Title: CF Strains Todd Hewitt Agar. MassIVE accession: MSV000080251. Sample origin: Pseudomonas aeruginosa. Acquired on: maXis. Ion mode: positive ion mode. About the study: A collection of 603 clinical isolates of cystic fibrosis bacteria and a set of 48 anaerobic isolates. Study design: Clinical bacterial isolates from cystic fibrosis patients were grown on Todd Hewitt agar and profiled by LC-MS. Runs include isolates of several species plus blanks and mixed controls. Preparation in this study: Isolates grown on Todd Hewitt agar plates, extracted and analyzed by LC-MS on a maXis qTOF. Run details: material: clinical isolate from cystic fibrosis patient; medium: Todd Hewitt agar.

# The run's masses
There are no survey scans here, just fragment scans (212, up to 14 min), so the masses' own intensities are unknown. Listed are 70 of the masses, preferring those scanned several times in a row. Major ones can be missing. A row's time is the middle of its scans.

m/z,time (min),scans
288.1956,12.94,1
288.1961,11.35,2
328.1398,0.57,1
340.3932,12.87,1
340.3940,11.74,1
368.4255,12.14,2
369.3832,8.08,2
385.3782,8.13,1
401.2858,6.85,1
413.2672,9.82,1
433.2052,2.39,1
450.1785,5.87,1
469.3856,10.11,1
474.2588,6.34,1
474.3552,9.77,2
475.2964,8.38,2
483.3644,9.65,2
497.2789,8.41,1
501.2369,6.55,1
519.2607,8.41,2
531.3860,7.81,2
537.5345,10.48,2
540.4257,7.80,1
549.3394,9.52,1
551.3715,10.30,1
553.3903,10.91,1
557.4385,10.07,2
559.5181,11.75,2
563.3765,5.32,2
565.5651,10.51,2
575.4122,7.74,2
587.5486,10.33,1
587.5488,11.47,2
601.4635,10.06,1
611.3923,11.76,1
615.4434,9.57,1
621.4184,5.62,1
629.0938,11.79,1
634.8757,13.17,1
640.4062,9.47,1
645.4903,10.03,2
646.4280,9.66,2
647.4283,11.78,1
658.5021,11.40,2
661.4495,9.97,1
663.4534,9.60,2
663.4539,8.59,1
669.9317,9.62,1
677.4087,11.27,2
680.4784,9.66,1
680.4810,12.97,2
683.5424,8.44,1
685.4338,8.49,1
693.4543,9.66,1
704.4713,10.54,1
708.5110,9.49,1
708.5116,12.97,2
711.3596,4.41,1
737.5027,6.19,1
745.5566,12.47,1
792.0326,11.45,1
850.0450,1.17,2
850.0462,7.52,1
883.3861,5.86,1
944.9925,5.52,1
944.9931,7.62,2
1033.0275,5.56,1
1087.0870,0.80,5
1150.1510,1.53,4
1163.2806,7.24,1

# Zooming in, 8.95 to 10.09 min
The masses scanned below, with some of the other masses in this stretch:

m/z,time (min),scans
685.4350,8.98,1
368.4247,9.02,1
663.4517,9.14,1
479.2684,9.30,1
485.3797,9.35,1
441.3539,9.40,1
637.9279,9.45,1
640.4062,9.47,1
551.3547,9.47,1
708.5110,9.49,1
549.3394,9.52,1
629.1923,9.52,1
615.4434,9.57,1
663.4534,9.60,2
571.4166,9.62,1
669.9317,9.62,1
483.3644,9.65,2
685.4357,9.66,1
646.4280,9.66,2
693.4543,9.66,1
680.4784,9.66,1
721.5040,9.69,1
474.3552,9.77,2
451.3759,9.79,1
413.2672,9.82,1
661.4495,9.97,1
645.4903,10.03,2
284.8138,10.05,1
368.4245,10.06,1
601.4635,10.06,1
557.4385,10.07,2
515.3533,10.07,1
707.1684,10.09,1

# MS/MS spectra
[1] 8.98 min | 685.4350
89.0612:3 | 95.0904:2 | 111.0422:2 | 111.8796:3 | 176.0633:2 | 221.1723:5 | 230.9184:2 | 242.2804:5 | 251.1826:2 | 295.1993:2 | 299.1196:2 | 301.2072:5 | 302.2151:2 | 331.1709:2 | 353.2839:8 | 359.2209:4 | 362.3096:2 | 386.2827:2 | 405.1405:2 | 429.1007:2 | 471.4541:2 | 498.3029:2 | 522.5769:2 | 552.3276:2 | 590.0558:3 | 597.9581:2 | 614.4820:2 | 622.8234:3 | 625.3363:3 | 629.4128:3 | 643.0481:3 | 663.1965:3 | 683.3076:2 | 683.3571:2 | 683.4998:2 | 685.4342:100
Ion formula C42H63NaO4P+; adduct and structure open. Another ion of the same compound would help confirm this.

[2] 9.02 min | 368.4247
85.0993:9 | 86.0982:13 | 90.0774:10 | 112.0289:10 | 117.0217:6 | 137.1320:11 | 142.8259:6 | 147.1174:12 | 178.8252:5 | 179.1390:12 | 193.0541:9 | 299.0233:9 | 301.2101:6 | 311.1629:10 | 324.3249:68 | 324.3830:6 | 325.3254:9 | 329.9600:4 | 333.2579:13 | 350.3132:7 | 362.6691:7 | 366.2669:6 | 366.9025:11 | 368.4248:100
Tentative composition C25H54N+. A better scan would help confirm this. Some main peaks are unassigned, so the spectrum may be mixed.

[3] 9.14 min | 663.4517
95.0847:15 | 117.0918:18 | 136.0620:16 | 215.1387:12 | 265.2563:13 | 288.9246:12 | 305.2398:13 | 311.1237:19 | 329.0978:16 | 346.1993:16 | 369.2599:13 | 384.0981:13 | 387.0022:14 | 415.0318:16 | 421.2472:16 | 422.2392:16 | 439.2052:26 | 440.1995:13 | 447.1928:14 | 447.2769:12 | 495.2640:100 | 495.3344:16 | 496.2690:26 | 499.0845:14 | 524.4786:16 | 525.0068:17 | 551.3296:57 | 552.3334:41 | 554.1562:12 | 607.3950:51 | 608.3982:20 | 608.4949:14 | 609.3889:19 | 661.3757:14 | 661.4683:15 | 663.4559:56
[M+H]+ of C42H63O4P; best candidate, uncertain: Tris(2,4-di-tert-butylphenyl)phosphate, CC(C)(C)c1ccc(OP(=O)(Oc2ccc(C(C)(C)C)cc2C(C)(C)C)Oc2ccc(C(C)(C)C)cc2C(C)(C)C)c(C(C)(C)C)c1.

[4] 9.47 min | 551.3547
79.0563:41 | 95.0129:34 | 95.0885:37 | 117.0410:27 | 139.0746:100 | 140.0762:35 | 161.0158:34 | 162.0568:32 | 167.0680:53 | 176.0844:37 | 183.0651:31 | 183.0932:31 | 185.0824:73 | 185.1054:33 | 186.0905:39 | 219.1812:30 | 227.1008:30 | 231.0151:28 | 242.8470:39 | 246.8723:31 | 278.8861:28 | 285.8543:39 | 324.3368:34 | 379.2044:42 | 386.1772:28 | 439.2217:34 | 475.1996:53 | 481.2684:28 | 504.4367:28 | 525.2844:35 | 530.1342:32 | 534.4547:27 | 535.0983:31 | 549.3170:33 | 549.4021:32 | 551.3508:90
Tentative composition C29H52NaO8+. A better scan would help confirm this.

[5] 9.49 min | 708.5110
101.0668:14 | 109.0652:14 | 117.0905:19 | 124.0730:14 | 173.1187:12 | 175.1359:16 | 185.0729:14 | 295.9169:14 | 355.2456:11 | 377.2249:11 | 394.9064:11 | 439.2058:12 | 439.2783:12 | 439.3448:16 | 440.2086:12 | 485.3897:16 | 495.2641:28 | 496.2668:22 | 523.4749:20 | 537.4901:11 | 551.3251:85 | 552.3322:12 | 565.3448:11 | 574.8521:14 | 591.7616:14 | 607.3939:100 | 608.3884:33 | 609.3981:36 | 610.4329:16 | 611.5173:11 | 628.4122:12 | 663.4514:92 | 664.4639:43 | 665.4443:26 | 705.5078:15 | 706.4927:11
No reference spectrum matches. No confident formula. Neutral losses: C2H7N to 663.4514. Low-mass fragments fit 109.0652 C7H9O+.

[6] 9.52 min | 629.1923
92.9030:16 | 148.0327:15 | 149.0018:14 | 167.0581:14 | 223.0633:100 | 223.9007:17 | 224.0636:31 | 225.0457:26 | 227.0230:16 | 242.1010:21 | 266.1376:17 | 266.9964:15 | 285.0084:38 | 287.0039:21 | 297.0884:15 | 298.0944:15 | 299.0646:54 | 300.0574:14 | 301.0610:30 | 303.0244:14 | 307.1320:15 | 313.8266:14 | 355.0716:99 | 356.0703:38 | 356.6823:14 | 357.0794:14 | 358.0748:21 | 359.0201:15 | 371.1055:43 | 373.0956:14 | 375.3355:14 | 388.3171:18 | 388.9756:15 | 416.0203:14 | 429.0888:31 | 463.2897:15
Tentative composition C27H34NO16+. The selected precursor is its M+1 isotope peak. Estimated probability 0.65.

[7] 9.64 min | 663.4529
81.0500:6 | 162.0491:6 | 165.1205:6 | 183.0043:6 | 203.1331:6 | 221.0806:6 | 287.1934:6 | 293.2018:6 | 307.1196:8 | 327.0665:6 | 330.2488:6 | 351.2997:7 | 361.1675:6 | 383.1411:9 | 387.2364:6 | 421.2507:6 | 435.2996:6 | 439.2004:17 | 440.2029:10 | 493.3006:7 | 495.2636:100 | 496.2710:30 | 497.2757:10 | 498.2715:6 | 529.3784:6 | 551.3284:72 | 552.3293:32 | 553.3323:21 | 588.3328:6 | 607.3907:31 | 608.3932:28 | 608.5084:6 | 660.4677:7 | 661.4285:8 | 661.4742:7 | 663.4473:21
[M+H]+ of C42H63O4P; best candidate, uncertain: Tris(2,4-di-tert-butylphenyl)phosphate, CC(C)(C)c1ccc(OP(=O)(Oc2ccc(C(C)(C)C)cc2C(C)(C)C)Oc2ccc(C(C)(C)C)cc2C(C)(C)C)c(C(C)(C)C)c1. Estimated probability 0.58. Likely class: Organic phosphoric acids and derivatives.
Structure candidates for C42H63O4P [M+H]+, most likely first:
0.58 Tris(2,4-di-tert-butylphenyl)phosphate, CC(C)(C)c1ccc(OP(=O)(Oc2ccc(C(C)(C)C)cc2C(C)(C)C)Oc2ccc(C(C)(C)C)cc2C(C)(C)C)c(C(C)(C)C)c1
0.42 other
Peak assignments:
m/z 351.2997 C19H44O3P+
m/z 383.1411 C22H24O4P+
m/z 421.2507 C24H38O4P+
m/z 435.2996 C26H44O3P+
m/z 439.2004 C26H32O4P+
m/z 495.2636 C30H40O4P+ loss of C12H24
m/z 551.3284 C34H48O4P+ loss of C8H16
m/z 607.3907 C38H56O4P+ loss of C4H8
m/z 663.4473 precursor

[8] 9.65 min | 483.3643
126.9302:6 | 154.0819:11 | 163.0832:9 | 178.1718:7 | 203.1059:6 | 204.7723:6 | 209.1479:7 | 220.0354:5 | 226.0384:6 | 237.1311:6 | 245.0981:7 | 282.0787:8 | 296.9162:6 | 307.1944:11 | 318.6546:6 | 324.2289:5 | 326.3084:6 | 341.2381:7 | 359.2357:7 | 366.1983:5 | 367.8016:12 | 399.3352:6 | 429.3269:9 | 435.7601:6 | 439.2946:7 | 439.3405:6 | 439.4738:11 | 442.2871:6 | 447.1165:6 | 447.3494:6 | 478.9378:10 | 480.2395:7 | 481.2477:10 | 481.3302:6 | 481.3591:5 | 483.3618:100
Tentative composition C26H52NaO6+. Another ion of the same compound would help confirm this.

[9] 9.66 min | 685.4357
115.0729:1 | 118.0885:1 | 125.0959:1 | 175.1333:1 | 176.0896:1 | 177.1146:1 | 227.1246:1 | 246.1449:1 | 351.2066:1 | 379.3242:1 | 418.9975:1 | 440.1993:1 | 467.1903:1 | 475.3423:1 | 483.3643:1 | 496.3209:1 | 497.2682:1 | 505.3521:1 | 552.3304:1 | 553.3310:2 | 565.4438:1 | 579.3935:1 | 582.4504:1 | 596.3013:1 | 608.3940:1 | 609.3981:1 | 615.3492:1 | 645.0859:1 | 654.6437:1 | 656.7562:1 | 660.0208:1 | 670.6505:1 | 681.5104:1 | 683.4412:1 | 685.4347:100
Comes out with scan 7, and the two masses fit one molecule, C42H63O4P, as [M+H]+ there and [M+Na]+ here. The ion is then C42H63NaO4P+.

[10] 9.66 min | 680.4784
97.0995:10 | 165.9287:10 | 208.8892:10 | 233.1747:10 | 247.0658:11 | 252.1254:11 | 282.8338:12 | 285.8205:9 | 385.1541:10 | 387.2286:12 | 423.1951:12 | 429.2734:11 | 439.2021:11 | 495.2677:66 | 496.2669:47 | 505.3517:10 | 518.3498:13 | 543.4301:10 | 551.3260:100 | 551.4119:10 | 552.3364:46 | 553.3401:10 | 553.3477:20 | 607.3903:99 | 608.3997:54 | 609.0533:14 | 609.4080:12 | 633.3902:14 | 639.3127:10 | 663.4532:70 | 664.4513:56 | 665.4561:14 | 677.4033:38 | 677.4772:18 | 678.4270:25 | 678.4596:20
Elutes with scan 7, and together they fit one molecule, C42H63O4P, as [M+H]+ there and [M+NH4]+ here. So this ion is probably C42H67NO4P+.
Peak assignments:
m/z 385.1541 C22H26O4P+
m/z 439.2021 C26H32O4P+
m/z 495.2677 C30H40O4P+ loss of C12H27N
m/z 551.3260 C34H48O4P+ loss of C8H19N
m/z 607.3903 C38H56O4P+ loss of C4H11N
m/z 663.4532 C42H64O4P+ loss of NH3
m/z 664.4513 C41H63NO4P+ loss of CH4

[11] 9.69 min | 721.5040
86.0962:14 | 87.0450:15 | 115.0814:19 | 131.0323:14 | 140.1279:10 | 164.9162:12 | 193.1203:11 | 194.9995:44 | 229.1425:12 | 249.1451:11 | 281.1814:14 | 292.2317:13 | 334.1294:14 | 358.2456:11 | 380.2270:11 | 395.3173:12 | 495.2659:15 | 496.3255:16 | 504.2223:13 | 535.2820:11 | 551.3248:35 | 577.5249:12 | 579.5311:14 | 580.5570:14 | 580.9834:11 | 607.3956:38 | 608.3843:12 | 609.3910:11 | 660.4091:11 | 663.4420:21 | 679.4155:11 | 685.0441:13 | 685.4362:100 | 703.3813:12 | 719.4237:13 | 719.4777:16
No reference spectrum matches. No confident formula. Low-mass fragments fit 87.0450 C4H7O2+, 86.0962 C5H12N+.

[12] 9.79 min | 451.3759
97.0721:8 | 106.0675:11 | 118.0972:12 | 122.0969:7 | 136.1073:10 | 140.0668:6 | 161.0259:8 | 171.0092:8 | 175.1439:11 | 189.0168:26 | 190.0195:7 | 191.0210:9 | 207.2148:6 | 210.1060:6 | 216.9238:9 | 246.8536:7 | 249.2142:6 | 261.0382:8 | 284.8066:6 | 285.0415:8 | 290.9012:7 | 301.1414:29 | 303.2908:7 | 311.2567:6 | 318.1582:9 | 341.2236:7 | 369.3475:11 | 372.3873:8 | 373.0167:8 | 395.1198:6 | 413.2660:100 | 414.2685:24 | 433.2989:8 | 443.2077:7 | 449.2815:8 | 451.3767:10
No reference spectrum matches. No confident formula. Low-mass fragments fit 122.0969 C8H12N+, 118.0972 C4H12N3O+.

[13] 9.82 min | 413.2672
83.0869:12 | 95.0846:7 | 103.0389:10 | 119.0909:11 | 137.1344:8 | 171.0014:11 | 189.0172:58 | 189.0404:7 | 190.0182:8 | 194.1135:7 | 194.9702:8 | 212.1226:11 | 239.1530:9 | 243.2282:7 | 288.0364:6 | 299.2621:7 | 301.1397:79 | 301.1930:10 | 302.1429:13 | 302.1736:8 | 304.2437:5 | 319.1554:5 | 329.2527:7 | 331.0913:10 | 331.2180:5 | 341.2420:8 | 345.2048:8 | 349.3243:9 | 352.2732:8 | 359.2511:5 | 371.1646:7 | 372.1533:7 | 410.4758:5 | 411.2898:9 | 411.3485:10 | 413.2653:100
[M+Na]+ of C24H38O4; a weak lead is Diisooctyl phthalate, CC(C)CCCCCOC(=O)c1ccccc1C(=O)OCCCCCC(C)C or something close to it.

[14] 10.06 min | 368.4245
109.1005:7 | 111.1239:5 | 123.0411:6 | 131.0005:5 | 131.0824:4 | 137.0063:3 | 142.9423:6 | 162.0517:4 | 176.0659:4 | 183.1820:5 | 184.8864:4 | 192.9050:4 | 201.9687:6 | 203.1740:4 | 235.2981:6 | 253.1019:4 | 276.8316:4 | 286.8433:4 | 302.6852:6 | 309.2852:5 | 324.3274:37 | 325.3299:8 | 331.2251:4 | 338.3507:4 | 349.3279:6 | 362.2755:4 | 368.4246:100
Tentative composition C25H54N+. A better scan would help confirm this.

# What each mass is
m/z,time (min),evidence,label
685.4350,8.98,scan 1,probably C42H63NaO4P+
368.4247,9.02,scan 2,tentatively C25H54N+ (the spectrum may be mixed)
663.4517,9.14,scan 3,"tentatively Tris(2,4-di-tert-butylphenyl)phosphate, C42H63O4P [M+H]+, usually a lab contaminant"
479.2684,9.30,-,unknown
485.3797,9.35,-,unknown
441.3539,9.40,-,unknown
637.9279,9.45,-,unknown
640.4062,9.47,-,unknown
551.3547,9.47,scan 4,tentatively C29H52NaO8+
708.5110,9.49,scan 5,unknown
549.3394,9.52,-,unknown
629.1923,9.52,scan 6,perhaps an isotope peak of C27H34NO16+
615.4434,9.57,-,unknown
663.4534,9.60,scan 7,"tentatively Tris(2,4-di-tert-butylphenyl)phosphate, C42H63O4P [M+H]+, usually a lab contaminant"
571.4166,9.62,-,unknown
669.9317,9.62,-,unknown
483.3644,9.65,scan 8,tentatively C26H52NaO6+
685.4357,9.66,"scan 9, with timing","probably [M+Na]+ of the molecule that gives 663.4534 (tentatively Tris(2,4-di-tert-butylphenyl)phosphate), usually a lab contaminant"
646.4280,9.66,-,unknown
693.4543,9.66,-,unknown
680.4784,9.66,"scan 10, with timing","probably [M+NH4]+ of the molecule that gives 663.4534 (tentatively Tris(2,4-di-tert-butylphenyl)phosphate), usually a lab contaminant"
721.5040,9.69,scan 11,unknown
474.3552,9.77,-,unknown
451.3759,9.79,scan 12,unknown
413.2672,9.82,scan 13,"tentatively Diisooctyl phthalate or an isomer, C24H38O4 [M+Na]+, usually a lab contaminant"
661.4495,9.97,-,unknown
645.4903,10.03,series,"likely a PEG-type polymer or detergent, in a series 44.026 Da apart in neutral mass"
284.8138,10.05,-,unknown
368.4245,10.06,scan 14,tentatively C25H54N+
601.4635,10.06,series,"likely a PEG-type polymer or detergent, in a series 44.026 Da apart in neutral mass"
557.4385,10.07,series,"likely a PEG-type polymer or detergent, in a series 44.026 Da apart in neutral mass"
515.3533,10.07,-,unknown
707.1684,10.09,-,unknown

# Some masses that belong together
- At 9.60 min, 3 masses probably come from one molecule, tentatively Tris(2,4-di-tert-butylphenyl)phosphate (C42H63O4P), usually a lab contaminant: 663.4534 [M+H]+, 685.4357 [M+Na]+ and 680.4784 [M+NH4]+.